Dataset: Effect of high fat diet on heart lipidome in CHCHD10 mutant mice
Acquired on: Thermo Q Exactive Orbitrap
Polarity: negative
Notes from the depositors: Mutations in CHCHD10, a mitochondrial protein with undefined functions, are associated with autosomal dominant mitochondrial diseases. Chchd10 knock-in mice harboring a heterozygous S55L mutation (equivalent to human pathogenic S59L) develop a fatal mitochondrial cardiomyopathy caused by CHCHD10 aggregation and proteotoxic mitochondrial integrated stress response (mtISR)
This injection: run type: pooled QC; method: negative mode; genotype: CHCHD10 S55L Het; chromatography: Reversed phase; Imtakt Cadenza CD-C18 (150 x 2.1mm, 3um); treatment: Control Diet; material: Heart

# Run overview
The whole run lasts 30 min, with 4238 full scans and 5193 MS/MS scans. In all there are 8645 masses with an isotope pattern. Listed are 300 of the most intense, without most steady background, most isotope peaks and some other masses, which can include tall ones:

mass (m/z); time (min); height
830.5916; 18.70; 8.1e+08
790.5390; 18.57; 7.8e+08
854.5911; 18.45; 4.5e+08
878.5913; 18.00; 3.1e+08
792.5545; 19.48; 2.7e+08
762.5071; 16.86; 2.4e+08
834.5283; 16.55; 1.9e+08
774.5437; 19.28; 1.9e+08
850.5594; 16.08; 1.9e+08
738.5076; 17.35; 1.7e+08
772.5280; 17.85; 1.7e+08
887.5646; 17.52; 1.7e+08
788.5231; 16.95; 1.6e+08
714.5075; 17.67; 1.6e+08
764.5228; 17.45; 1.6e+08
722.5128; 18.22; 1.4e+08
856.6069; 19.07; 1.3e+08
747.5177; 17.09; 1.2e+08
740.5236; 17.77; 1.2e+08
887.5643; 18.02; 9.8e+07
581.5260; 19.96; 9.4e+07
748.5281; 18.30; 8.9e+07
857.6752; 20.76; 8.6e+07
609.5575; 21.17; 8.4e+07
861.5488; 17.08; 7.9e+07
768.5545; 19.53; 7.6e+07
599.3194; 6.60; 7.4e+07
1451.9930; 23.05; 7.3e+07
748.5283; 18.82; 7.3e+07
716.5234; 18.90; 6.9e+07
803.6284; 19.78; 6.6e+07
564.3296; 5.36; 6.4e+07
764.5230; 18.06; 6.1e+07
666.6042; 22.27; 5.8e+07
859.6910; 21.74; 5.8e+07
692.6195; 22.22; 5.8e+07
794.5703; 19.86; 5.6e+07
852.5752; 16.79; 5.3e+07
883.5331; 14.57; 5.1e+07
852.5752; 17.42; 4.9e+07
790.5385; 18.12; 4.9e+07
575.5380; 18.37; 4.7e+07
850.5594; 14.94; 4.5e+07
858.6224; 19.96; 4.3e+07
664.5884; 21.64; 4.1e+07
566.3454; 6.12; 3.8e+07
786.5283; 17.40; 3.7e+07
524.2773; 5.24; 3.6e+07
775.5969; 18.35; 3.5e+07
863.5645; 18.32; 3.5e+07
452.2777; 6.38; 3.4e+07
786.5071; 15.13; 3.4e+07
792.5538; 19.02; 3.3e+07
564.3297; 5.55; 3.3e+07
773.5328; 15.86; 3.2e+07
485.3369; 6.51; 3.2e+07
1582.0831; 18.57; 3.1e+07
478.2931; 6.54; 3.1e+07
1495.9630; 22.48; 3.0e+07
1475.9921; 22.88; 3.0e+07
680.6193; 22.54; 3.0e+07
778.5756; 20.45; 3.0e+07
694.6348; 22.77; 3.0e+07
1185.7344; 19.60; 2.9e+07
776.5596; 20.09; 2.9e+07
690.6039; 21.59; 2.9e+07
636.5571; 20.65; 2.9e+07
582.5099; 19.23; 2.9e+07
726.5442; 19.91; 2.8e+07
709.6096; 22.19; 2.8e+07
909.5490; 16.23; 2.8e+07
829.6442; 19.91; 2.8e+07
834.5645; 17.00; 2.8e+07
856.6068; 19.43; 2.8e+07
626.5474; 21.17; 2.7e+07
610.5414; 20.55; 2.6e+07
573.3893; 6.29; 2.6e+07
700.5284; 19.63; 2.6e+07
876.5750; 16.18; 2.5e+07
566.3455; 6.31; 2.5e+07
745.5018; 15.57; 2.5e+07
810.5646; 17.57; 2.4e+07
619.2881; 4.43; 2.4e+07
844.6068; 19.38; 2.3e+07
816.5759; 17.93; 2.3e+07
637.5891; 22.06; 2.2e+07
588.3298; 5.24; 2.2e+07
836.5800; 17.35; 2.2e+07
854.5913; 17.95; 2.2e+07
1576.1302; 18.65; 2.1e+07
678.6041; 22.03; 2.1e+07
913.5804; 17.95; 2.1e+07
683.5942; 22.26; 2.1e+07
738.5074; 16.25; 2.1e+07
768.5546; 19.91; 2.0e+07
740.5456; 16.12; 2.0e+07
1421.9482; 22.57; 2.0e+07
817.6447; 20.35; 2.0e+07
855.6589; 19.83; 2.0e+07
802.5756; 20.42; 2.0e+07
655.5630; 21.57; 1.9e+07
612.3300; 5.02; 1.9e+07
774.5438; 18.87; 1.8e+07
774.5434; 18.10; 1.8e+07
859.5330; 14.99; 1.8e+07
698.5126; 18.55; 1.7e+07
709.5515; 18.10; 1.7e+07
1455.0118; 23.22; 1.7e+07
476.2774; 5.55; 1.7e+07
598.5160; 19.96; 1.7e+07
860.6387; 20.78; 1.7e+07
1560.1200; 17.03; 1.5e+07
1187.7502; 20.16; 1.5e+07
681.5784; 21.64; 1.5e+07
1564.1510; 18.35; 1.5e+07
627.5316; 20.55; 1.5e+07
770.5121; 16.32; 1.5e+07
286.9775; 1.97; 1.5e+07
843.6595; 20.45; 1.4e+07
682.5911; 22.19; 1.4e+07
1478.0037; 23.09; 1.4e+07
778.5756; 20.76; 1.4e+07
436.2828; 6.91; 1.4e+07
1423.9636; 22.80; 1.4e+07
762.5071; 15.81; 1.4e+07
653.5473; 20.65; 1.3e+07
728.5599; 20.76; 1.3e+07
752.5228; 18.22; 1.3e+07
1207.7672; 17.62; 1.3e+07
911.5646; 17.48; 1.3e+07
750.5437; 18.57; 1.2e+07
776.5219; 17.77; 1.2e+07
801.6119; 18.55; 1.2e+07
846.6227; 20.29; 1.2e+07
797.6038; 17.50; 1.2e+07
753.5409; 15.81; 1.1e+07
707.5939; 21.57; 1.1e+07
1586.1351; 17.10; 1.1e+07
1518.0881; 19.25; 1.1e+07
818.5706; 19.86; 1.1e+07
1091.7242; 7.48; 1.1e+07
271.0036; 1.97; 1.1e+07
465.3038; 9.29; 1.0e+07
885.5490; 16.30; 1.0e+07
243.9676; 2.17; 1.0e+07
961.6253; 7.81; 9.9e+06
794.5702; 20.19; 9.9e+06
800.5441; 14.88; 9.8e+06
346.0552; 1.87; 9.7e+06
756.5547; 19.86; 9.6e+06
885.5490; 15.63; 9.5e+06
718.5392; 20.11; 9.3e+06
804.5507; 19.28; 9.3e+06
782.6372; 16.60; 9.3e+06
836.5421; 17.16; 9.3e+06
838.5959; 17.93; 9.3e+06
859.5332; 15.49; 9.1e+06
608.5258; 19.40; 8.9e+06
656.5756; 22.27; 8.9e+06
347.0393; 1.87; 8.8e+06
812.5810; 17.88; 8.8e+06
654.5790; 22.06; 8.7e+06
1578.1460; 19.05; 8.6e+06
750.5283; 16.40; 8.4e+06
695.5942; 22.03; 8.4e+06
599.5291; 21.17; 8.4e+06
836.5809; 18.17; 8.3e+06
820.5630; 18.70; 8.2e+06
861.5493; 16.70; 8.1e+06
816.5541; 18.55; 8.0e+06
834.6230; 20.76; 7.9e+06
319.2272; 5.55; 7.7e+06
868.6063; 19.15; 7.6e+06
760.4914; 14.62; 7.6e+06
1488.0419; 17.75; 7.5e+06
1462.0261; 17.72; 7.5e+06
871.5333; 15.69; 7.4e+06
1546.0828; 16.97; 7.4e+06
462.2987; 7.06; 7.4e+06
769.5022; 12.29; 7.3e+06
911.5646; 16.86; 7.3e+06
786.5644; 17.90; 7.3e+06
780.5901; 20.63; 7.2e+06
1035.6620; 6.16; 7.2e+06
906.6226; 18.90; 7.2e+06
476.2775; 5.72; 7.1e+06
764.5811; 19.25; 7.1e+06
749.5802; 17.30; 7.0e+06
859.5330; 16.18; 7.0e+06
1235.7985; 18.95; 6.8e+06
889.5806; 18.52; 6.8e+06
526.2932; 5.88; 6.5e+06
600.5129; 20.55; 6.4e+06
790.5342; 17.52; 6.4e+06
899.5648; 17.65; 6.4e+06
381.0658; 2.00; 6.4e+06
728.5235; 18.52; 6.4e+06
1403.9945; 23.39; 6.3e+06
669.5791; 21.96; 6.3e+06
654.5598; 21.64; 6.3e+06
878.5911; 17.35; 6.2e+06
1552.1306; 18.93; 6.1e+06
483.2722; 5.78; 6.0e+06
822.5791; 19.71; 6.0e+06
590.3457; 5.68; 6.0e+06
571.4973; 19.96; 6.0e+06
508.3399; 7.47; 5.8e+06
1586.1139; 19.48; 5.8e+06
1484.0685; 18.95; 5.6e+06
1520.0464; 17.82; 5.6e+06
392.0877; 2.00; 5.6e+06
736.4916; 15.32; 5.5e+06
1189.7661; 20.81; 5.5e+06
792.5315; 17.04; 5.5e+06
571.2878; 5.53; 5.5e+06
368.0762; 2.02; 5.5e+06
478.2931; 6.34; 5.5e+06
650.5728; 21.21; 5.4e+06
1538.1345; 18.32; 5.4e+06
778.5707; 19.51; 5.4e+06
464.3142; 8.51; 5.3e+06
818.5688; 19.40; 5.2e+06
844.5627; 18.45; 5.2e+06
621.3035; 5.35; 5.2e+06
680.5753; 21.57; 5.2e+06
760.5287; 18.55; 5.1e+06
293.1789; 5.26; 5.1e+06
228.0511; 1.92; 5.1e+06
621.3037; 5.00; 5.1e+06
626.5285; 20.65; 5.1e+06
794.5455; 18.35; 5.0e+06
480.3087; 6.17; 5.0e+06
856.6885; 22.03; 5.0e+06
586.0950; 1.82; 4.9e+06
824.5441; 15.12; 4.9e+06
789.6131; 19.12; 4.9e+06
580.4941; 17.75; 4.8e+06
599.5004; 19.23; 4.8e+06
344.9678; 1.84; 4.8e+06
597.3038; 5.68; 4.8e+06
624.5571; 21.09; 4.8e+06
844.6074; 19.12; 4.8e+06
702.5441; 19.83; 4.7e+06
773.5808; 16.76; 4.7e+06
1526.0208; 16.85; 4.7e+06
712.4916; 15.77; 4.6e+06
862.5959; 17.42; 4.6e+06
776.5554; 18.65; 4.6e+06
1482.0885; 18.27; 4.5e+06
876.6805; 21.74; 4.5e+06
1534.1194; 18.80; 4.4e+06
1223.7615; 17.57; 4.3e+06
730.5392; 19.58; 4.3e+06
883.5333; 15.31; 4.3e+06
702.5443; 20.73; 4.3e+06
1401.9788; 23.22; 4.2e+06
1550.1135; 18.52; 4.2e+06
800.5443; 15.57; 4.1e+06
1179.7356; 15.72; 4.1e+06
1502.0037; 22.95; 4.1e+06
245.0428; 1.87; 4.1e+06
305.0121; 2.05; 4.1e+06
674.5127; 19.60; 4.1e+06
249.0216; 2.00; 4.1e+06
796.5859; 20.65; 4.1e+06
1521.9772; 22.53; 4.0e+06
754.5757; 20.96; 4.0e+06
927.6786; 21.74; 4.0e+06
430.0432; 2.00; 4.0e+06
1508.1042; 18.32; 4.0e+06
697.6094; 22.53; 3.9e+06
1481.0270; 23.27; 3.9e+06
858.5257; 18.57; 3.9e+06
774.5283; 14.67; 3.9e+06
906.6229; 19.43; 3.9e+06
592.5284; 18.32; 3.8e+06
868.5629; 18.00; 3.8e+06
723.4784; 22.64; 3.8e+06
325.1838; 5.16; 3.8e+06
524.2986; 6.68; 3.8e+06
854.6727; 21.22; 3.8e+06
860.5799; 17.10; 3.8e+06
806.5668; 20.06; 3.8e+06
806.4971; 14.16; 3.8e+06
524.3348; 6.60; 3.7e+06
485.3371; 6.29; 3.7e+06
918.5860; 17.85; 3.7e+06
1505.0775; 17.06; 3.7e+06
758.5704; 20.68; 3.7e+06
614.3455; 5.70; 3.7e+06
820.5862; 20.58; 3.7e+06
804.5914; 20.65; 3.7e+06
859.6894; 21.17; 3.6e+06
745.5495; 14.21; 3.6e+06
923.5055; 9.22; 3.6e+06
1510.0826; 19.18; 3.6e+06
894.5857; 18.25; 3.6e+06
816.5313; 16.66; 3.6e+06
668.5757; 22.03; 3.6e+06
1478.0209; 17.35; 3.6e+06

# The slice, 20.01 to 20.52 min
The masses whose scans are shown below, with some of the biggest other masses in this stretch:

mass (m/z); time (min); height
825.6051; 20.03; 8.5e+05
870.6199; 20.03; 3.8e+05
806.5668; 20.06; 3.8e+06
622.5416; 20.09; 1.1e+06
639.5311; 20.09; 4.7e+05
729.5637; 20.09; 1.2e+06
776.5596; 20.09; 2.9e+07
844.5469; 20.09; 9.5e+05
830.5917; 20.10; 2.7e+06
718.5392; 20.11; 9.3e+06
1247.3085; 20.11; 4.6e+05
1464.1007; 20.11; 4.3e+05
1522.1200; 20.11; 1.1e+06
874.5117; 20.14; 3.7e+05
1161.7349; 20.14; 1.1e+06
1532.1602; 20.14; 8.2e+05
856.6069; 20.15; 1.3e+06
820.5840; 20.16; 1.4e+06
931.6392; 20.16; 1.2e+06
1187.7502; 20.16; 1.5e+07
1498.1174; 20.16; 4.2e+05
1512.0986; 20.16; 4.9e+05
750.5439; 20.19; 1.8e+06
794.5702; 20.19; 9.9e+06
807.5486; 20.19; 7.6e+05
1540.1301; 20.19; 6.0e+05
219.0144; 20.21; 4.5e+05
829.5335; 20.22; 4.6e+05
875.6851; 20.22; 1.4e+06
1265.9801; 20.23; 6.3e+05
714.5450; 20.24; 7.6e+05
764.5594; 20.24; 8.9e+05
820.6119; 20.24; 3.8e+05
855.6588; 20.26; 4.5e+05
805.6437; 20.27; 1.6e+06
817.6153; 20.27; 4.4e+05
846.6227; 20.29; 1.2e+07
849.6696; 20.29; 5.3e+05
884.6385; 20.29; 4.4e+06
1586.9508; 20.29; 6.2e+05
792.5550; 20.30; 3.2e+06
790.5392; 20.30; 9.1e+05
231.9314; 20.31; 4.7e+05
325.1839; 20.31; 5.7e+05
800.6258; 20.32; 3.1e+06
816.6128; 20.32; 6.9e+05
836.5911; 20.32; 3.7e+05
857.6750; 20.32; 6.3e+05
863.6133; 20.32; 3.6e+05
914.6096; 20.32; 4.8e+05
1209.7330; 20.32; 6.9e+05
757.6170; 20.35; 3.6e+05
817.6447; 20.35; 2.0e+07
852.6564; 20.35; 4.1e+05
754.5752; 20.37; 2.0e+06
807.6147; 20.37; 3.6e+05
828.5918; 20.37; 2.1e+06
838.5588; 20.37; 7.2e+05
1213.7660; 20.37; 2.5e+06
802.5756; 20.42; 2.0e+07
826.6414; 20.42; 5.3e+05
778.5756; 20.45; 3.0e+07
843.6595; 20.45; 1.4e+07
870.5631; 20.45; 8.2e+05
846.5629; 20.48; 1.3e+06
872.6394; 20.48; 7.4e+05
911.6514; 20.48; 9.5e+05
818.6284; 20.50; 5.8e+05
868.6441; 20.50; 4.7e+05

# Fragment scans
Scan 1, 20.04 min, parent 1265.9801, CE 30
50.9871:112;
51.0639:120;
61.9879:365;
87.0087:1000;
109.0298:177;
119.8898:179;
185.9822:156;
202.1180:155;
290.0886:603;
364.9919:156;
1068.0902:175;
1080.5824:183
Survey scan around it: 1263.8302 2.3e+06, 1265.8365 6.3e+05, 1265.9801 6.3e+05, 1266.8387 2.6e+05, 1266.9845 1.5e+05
Unassigned.

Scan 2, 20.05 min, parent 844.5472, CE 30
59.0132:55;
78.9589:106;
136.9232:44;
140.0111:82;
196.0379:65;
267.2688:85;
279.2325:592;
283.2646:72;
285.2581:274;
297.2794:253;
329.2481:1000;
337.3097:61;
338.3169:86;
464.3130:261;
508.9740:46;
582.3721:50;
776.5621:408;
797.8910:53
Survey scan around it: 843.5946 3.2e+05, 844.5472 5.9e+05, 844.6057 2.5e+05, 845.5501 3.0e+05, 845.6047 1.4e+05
Tentatively the lipid PE O-40:6 (C45H80NO7P, [M-H+HCOONa]-). This ion alone may not settle the call. Estimated probability 0.53.
Peak assignments: 59.0132 C2H3O2-; 78.9589 O3P-; 267.2688 C18H35O-; 279.2325 C18H31O2-; 283.2646 C18H35O2-; 285.2581 C21H33-; 297.2794 C19H37O2-; 329.2481 C22H33O2-

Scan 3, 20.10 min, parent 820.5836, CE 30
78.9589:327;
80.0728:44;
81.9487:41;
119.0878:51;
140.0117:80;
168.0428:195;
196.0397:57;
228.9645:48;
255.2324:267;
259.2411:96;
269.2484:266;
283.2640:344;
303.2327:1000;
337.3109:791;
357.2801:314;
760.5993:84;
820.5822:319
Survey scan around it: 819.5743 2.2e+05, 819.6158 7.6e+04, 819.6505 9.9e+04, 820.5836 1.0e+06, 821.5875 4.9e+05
[M-H]- of PE 42:5, C47H84NO8P (rule-based lipid annotation). Sum composition; the individual chains are not resolved.
Peak assignments: 78.9589 O3P-; 140.0117 C2H7NO4P-; 168.0428 C4H11NO4P-; 255.2324 C16H31O2-; 269.2484 C17H33O2-; 283.2640 C18H35O2-; 303.2327 C20H31O2-; 337.3109 C22H41O2-; 357.2801 C24H37O2-; 820.5822 precursor

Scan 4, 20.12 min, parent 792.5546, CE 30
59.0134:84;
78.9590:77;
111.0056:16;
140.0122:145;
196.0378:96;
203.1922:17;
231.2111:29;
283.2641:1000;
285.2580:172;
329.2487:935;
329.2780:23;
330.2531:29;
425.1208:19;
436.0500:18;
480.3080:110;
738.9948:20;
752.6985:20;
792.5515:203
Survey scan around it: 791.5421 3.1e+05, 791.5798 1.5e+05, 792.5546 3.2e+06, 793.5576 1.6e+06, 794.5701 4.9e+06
Level 3: PE 18:0_22:5 | C45H80NO8P | [M-H]-. Chain lengths come from the fragments; sn-positions and double-bond positions are open.
Peak assignments: 59.0134 C2H3O2-; 78.9590 O3P-; 140.0122 C2H7NO4P-; 196.0378 C5H11NO5P-; 283.2641 C18H35O2-; 285.2580 C21H33-; 329.2487 C22H33O2-; 480.3080 C23H47NO7P-; 792.5515 precursor

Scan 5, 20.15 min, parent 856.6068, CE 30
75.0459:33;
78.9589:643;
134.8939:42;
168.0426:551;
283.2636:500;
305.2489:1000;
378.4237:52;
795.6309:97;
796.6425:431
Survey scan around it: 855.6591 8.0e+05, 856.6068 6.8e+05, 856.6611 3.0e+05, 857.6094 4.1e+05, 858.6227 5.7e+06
Likely formula C46H86NO8P ([M+HCOO]-, ion C47H87NO10P-). Estimated probability 0.92. Likely class: Glycerophospholipids.
Peak assignments: 78.9589 O3P-; 168.0426 C4H11NO4P-; 283.2636 C18H35O2-; 305.2489 C20H33O2-

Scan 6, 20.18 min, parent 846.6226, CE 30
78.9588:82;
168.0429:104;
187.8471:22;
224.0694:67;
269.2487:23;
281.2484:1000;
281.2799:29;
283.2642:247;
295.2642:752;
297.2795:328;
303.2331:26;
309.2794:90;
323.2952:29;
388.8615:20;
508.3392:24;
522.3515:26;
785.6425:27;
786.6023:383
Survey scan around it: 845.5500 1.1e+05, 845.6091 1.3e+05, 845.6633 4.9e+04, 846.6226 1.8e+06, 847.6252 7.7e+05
PC 37:1, C45H88NO8P, [M+HCOO]-; phosphatidylcholine by its class-specific fragments. Sum composition; the individual chains are not resolved.
Peak assignments: 78.9588 O3P-; 168.0429 C4H11NO4P-; 224.0694 C7H15NO5P-; 281.2484 C18H33O2-; 283.2642 C18H35O2-; 295.2642 C19H35O2-; 297.2795 C19H37O2-; 309.2794 C20H37O2-; 786.6023 C44H85NO8P- loss of C2H4O2

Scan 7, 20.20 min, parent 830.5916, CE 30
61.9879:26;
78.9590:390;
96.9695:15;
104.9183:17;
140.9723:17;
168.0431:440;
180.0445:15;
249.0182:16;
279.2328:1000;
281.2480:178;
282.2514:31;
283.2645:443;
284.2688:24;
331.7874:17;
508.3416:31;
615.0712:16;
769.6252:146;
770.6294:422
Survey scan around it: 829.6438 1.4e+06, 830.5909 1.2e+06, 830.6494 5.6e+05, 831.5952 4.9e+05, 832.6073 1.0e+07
Likely formula C44H84NO8P ([M+HCOO]-, ion C45H85NO10P-). Estimated probability 0.96. Likely class: Glycerophospholipids.
Peak assignments: 78.9590 O3P-; 168.0431 C4H11NO4P-; 279.2328 C18H31O2-; 281.2480 C18H33O2-; 283.2645 C18H35O2-

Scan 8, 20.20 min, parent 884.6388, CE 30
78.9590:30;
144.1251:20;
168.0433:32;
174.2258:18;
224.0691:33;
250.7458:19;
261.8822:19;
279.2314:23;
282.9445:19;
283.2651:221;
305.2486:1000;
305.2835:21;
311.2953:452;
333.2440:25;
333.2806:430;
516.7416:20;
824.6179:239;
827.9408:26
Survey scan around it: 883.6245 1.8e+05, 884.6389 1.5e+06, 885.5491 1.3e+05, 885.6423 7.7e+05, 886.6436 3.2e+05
Lipid: PC 40:3 (C48H90NO8P, [M+HCOO]-). Sum composition; the individual chains are not resolved.
Peak assignments: 305.2486 C20H33O2-; 311.2953 C20H39O2-; 333.2806 C22H37O2-; 824.6179 C47H87NO8P- loss of C2H4O2

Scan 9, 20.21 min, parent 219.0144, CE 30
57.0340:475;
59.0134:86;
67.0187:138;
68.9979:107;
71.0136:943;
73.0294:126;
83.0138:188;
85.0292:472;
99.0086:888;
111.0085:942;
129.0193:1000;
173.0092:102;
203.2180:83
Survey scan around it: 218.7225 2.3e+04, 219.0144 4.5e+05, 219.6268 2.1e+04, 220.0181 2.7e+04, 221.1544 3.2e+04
Composition C7H7O8-; not identified further. Estimated probability 0.99.
Peak assignments: 57.0340 C3H5O-; 59.0134 C2H3O2-; 67.0187 C4H3O-; 68.9979 C3HO2-; 71.0136 C3H3O2-; 73.0294 C3H5O2-; 83.0138 C4H3O2-; 85.0292 C4H5O2-; 99.0086 C4H3O3-; 111.0085 C5H3O3-; 129.0193 C5H5O4- loss of C2H2O4; 173.0092 C6H5O6- loss of CH2O2

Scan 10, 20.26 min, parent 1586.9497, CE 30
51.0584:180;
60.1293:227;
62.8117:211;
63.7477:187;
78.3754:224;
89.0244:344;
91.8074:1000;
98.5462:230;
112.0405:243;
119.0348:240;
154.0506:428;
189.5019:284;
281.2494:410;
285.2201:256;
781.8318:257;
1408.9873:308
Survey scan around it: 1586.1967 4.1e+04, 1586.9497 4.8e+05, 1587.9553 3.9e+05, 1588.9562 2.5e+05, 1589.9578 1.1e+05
Tentative composition C77H140N3O30-. A better scan would help confirm this. Some main peaks are unassigned, so the spectrum may be mixed.

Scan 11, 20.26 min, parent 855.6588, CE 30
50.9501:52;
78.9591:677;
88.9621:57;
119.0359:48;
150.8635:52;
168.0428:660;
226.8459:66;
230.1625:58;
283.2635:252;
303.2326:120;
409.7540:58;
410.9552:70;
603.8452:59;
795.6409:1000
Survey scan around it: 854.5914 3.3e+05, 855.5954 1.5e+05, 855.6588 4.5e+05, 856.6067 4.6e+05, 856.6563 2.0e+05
sphingomyelin; SM 42:3;O2; C47H91N2O6P; [M+HCOO]-.
Peak assignments: 78.9591 O3P-; 168.0428 C4H11NO4P-; 283.2635 C18H35O2-; 303.2326 C20H31O2-

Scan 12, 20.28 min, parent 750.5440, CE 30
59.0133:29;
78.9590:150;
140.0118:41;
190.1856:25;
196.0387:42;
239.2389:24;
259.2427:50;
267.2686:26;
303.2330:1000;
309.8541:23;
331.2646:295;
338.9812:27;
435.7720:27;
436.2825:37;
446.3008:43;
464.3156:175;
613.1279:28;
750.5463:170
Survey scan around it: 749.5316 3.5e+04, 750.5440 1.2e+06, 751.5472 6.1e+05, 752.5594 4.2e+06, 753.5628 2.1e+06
Likely formula C43H78NO7P ([M-H]-, ion C43H77NO7P-). Estimated probability 0.97. Likely class: Glycerophospholipids.
Peak assignments: 78.9590 O3P-; 140.0118 C2H7NO4P-; 196.0387 C5H11NO5P-; 259.2427 C19H31-; 303.2330 C20H31O2-; 331.2646 C22H35O2-; 464.3156 C23H47NO6P-; 750.5463 precursor

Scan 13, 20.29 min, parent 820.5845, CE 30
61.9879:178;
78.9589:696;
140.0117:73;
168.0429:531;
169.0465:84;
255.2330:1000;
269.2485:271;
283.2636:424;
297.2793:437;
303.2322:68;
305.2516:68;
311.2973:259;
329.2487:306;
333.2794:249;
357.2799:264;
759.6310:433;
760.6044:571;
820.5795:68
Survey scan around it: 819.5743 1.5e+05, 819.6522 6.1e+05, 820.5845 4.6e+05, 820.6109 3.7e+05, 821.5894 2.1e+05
Composition C47H83NO8P-; not identified further. Estimated probability 0.90. Likely class: Glycerophospholipids. A better scan would help confirm this. The spectrum may be mixed.
Peak assignments: 78.9589 O3P-; 140.0117 C2H7NO4P-; 168.0429 C4H11NO4P-; 255.2330 C16H31O2-; 269.2485 C17H33O2-; 283.2636 C18H35O2-; 297.2793 C19H37O2-; 303.2322 C20H31O2-; 329.2487 C22H33O2-; 333.2794 C22H37O2-; 357.2799 C24H37O2-; 820.5795 precursor

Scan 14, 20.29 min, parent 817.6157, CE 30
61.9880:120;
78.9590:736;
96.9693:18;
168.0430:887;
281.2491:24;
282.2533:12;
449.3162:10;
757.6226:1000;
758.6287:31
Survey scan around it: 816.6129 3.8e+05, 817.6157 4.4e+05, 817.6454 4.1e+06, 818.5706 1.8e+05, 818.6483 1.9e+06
Tentative composition C45H87NO9P-. The selected precursor is its M+1 isotope peak. Estimated probability 0.69. The spectrum may be mixed.

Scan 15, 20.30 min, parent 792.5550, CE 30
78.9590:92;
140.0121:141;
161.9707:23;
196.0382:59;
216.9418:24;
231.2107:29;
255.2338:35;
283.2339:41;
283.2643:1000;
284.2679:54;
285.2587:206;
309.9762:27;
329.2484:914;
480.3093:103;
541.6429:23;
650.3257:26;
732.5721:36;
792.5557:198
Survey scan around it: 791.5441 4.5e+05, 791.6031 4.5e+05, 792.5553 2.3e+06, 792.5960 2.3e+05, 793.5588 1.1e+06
Fragments are those of a phosphatidylethanolamine. Mass fits PE 18:0_22:5, C45H80NO8P, as [M-H]-. Chain lengths come from the fragments; sn-positions and double-bond positions are open.
Peak assignments: 78.9590 O3P-; 140.0121 C2H7NO4P-; 196.0382 C5H11NO5P-; 283.2643 C18H35O2-; 285.2587 C21H33-; 329.2484 C22H33O2-; 480.3093 C23H47NO7P-; 792.5557 precursor

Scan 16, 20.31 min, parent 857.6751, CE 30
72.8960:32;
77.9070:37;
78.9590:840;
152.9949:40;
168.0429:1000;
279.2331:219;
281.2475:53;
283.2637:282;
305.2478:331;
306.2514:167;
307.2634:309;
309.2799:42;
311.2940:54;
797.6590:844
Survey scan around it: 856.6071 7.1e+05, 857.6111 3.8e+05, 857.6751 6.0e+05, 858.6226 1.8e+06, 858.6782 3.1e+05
[M+HCOO]- of SM 42:2;O2, C47H93N2O6P. Estimated probability 0.96.
Peak assignments: 78.9590 O3P-; 168.0429 C4H11NO4P-; 279.2331 C18H31O2-; 281.2475 C18H33O2-; 283.2637 C18H35O2-; 305.2478 C20H33O2-; 307.2634 C20H35O2-; 309.2799 C20H37O2-

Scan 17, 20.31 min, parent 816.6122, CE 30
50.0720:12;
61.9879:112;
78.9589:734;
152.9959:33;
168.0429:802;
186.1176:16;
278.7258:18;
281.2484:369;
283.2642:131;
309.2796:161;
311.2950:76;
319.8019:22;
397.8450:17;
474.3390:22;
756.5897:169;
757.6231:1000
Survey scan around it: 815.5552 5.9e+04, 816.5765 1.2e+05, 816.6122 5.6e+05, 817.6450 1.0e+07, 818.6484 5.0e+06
Tentative composition C45H87NO9P-. Estimated probability 0.70. Likely class: Glycerophospholipids.
Peak assignments: 78.9589 O3P-; 168.0429 C4H11NO4P-; 281.2484 C18H33O2-; 283.2642 C18H35O2-; 309.2796 C20H37O2-; 311.2950 C20H39O2-; 756.5897 C43H83NO7P- loss of C2H4O2

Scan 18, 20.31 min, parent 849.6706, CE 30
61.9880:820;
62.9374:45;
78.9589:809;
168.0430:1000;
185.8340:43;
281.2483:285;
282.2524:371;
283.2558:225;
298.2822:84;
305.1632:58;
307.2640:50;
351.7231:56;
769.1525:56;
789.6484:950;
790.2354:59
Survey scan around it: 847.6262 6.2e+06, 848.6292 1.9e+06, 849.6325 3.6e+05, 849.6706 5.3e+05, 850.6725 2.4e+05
Composition C46H94N2O9P-; not identified further. Estimated probability 0.93.
Peak assignments: 78.9589 O3P-; 168.0430 C4H11NO4P-; 281.2483 C18H33O2-; 305.1632 C13H26N2O4P-; 307.2640 C20H35O2-; 789.6484 C44H90N2O7P- loss of C2H4O2

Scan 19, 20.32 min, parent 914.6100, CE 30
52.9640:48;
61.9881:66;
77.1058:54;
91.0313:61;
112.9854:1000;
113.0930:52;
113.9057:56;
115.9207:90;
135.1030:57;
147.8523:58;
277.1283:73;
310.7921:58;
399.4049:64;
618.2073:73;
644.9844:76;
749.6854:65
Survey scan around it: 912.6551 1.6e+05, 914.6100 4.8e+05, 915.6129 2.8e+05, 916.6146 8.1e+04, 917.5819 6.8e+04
Appears at about the same time as scan 6, and the two masses fit one molecule, C45H88NO8P, as [M+HCOO]- there and [M+HCOO+HCOONa]- here. That would make the ion C47H90NNaO12P-.
Peak assignments: 112.9854 C2H2NaO4-; 135.1030 C6H15O3-; 277.1283 C12H21O7-

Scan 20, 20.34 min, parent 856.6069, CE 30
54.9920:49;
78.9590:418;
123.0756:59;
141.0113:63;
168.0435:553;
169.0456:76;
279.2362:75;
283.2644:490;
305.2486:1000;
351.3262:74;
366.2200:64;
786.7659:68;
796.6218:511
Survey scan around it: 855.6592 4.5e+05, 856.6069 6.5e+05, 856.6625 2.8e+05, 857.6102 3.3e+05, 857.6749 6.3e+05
Likely formula C46H86NO8P ([M+HCOO]-, ion C47H87NO10P-). Estimated probability 0.98. Likely class: Glycerophospholipids.
Peak assignments: 78.9590 O3P-; 168.0435 C4H11NO4P-; 283.2644 C18H35O2-; 305.2486 C20H33O2-; 351.3262 C23H43O2-; 366.2200 C20H33NO3P-

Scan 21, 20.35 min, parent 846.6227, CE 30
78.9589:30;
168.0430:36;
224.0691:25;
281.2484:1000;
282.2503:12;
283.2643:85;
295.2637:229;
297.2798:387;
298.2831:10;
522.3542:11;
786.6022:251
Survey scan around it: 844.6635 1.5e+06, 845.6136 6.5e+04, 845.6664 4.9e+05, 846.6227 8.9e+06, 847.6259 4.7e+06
[M+HCOO]- of PC 18:1_19:0, C45H88NO8P (rule-based lipid annotation).
Peak assignments: 281.2484 C18H33O2-; 283.2643 C18H35O2-; 295.2637 C19H35O2-; 297.2798 C19H37O2-; 786.6022 C44H85NO8P- loss of C2H4O2

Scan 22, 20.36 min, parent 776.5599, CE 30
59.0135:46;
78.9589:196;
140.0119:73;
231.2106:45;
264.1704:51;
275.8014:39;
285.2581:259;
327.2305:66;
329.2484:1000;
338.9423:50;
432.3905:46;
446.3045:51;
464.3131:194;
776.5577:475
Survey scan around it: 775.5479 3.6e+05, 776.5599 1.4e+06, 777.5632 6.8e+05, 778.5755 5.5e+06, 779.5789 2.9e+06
This mass peaks at the same time as that of scan 2, and together they fit one molecule, C45H80NO7P, as [M-H+HCOONa]- there and [M-H]- here. So this ion is probably C45H79NO7P-.
Peak assignments: 59.0135 C2H3O2-; 78.9589 O3P-; 140.0119 C2H7NO4P-; 285.2581 C21H33-; 327.2305 C15H36O5P-; 329.2484 C22H33O2-; 446.3045 C23H45NO5P-; 464.3131 C23H47NO6P-; 776.5577 precursor

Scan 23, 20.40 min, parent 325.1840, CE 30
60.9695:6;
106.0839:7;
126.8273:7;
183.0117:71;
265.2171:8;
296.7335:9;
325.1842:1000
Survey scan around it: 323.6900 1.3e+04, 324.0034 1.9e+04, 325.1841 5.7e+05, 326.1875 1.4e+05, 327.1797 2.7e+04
Likely formula C18H30O3S ([M-H]-, ion C18H29O3S-). Estimated probability 0.95. Likely class: Benzene and substituted derivatives.
Peak assignments: 183.0117 C8H7O3S-; 265.2171 C17H29O2- loss of COS; 325.1842 precursor

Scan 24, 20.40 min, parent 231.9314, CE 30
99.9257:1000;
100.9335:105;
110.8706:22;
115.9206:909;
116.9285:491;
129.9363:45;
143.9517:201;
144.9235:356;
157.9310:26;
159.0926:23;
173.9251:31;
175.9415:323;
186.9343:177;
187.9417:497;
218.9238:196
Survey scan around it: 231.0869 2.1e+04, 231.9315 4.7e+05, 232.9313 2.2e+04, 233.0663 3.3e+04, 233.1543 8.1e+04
Likely inorganic or metal-containing ion. Estimated probability 0.80.

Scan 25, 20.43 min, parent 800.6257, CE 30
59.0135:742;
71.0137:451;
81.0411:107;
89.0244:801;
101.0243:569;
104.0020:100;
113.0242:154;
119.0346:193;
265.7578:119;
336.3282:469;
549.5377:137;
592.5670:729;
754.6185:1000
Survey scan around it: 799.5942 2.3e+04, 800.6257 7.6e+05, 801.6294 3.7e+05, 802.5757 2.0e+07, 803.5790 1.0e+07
Composition C45H86NO10-; not identified further. Estimated probability 0.98. Likely class: Sphingolipids.
Peak assignments: 59.0135 C2H3O2-; 71.0137 C3H3O2-; 89.0244 C3H5O3-; 101.0243 C4H5O3-; 113.0242 C5H5O3-; 119.0346 C4H7O4-; 592.5670 C38H74NO3-; 754.6185 C44H84NO8- loss of CH2O2

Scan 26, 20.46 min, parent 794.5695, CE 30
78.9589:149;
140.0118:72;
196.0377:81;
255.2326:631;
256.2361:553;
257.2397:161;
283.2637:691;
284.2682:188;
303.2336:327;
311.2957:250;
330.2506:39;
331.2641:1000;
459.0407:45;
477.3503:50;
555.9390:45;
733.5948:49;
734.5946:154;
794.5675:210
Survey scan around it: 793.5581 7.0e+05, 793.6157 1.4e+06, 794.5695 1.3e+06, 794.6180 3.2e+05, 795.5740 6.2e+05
Level 3: PE 40:4 | C45H82NO8P | [M-H]-.
Peak assignments: 78.9589 O3P-; 140.0118 C2H7NO4P-; 196.0377 C5H11NO5P-; 255.2326 C16H31O2-; 283.2637 C18H35O2-; 303.2336 C20H31O2-; 311.2957 C20H39O2-; 331.2641 C22H35O2-; 477.3503 C29H50O3P-; 794.5675 precursor

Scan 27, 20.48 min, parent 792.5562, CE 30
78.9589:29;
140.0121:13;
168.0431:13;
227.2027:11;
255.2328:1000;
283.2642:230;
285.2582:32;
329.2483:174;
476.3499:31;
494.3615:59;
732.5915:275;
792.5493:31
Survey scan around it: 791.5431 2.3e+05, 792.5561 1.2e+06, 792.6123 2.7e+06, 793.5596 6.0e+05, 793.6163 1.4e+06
Likely formula C45H80NO8P ([M-H]-, ion C45H79NO8P-). Estimated probability 0.99. Likely class: Glycerophospholipids.
Peak assignments: 255.2328 C16H31O2-; 283.2642 C18H35O2-; 329.2483 C22H33O2-; 494.3615 C25H53NO6P-; 792.5493 precursor
Ranked candidates for C45H80NO8P [M-H]-: PE-NMe2(22:5(4Z,7Z,10Z,13Z,16Z)/16:0), CCCCCC=CCC=CCC=CCC=CCC=CCCC(=O)OCC(COP(=O)(O)OCCN(C)C)OC(=O)CCCCCCCCCCCCCCC (0.17); PE-NMe2(16:0/22:5(4Z,7Z,10Z,13Z,16Z)), CCCCCC=CCC=CCC=CCC=CCC=CCCC(=O)OC(COC(=O)CCCCCCCCCCCCCCC)COP(=O)(O)OCCN(C)C (0.15); something else (0.68)

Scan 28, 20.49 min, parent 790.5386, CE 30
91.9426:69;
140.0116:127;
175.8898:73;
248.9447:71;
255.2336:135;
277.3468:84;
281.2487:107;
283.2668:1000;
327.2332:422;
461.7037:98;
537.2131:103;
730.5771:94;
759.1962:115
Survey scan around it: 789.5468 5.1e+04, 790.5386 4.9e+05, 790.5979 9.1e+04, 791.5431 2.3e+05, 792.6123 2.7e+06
Composition C45H77NO8P-; not identified further.

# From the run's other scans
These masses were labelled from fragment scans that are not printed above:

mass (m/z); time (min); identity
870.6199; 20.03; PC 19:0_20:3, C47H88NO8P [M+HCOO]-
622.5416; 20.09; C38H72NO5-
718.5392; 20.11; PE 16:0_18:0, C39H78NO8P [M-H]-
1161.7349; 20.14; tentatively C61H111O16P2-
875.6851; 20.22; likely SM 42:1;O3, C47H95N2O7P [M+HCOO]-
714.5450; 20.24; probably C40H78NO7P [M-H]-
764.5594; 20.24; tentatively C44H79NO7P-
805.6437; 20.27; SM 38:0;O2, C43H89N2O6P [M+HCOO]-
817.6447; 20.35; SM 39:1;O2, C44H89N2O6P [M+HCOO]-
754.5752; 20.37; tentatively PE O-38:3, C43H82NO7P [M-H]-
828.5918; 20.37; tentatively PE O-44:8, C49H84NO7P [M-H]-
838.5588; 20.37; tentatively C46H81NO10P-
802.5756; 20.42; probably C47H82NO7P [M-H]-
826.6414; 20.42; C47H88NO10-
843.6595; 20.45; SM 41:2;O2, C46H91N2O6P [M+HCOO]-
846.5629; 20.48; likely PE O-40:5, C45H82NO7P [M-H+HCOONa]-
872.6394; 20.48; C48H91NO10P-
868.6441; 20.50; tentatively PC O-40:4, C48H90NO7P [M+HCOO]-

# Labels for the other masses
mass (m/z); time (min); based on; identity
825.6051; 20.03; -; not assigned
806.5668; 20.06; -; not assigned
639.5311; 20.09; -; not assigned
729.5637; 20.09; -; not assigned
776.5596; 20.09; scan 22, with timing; probably [M-H]- of the molecule that gives 844.5469 (tentatively PE O-40:6)
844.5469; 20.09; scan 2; tentatively PE O-40:6, C45H80NO7P [M-H+HCOONa]-
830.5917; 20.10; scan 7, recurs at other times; probably C44H84NO8P [M+HCOO]- (perhaps background, or a peak's tail)
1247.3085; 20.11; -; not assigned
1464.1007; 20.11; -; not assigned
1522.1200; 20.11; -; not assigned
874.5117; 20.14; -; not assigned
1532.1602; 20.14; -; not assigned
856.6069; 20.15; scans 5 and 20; probably C46H86NO8P [M+HCOO]-
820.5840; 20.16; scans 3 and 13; PE 42:5, C47H84NO8P [M-H]-
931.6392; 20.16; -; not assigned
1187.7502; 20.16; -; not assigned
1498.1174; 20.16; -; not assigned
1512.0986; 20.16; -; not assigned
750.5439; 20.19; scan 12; probably C43H78NO7P [M-H]-
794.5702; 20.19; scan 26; PE 40:4, C45H82NO8P [M-H]-
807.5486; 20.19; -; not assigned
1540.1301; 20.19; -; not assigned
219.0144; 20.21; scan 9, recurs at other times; C7H7O8- (perhaps background, or a peak's tail)
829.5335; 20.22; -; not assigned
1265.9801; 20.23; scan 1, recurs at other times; not assigned (perhaps background, or a peak's tail)
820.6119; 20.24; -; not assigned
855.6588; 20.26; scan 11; SM 42:3;O2, C47H91N2O6P [M+HCOO]-
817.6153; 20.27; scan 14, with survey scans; probably an isotope peak of 816.6128
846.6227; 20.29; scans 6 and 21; PC 37:1, C45H88NO8P [M+HCOO]-
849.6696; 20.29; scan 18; C46H94N2O9P-
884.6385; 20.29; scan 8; PC 40:3, C48H90NO8P [M+HCOO]-
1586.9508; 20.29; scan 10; tentatively C77H140N3O30- (the spectrum may be mixed)
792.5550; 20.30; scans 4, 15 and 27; PE 18:0_22:5, C45H80NO8P [M-H]-
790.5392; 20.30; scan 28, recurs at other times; probably C45H77NO8P- (perhaps background, or a peak's tail)
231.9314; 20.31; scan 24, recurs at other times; probably an inorganic or metal-containing ion (perhaps background, or a peak's tail)
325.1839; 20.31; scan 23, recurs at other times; probably C18H30O3S [M-H]- (perhaps background, or a peak's tail)
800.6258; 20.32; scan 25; C45H86NO10-
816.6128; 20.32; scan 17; tentatively C45H87NO9P-
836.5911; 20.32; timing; probably [M+Cl]- of the molecule that gives 846.6227 (PC 37:1)
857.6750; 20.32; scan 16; SM 42:2;O2, C47H93N2O6P [M+HCOO]-
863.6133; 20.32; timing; probably [M+NO3]- of the molecule that gives 846.6227 (PC 37:1)
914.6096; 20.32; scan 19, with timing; probably [M+HCOO+HCOONa]- of the molecule that gives 846.6227 (PC 37:1)
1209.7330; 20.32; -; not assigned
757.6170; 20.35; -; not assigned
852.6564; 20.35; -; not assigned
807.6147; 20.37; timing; probably [M+Cl]- of the molecule that gives 817.6447 (SM 39:1;O2)
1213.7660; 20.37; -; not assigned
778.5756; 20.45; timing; probably [M-H]- of the molecule that gives 846.5629 (likely PE O-40:5)
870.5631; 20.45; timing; probably [M-H+HCOONa]- of the molecule that gives 802.5756 (C47H82NO7P)
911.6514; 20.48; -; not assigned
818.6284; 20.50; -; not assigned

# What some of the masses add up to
- At 20.09 min, 2 masses probably come from one molecule, tentatively PE O-40:6 (C45H80NO7P): 844.5469 [M-H+HCOONa]- and 776.5596 [M-H]-.
- At 20.29 min, 4 masses probably come from one molecule, PC 37:1 (C45H88NO8P): 846.6227 [M+HCOO]-, 836.5911 [M+Cl]-, 863.6133 [M+NO3]- and 914.6096 [M+HCOO+HCOONa]-.
- At 20.35 min, 2 masses probably come from one molecule, SM 39:1;O2 (C44H89N2O6P): 817.6447 [M+HCOO]- and 807.6147 [M+Cl]-.
- At 20.42 min, 2 masses probably come from one molecule, C47H82NO7P: 802.5756 [M-H]- and 870.5631 [M-H+HCOONa]-.
- At 20.48 min, 2 masses probably come from one molecule, likely PE O-40:5 (C45H82NO7P): 846.5629 [M-H+HCOONa]- and 778.5756 [M-H]-.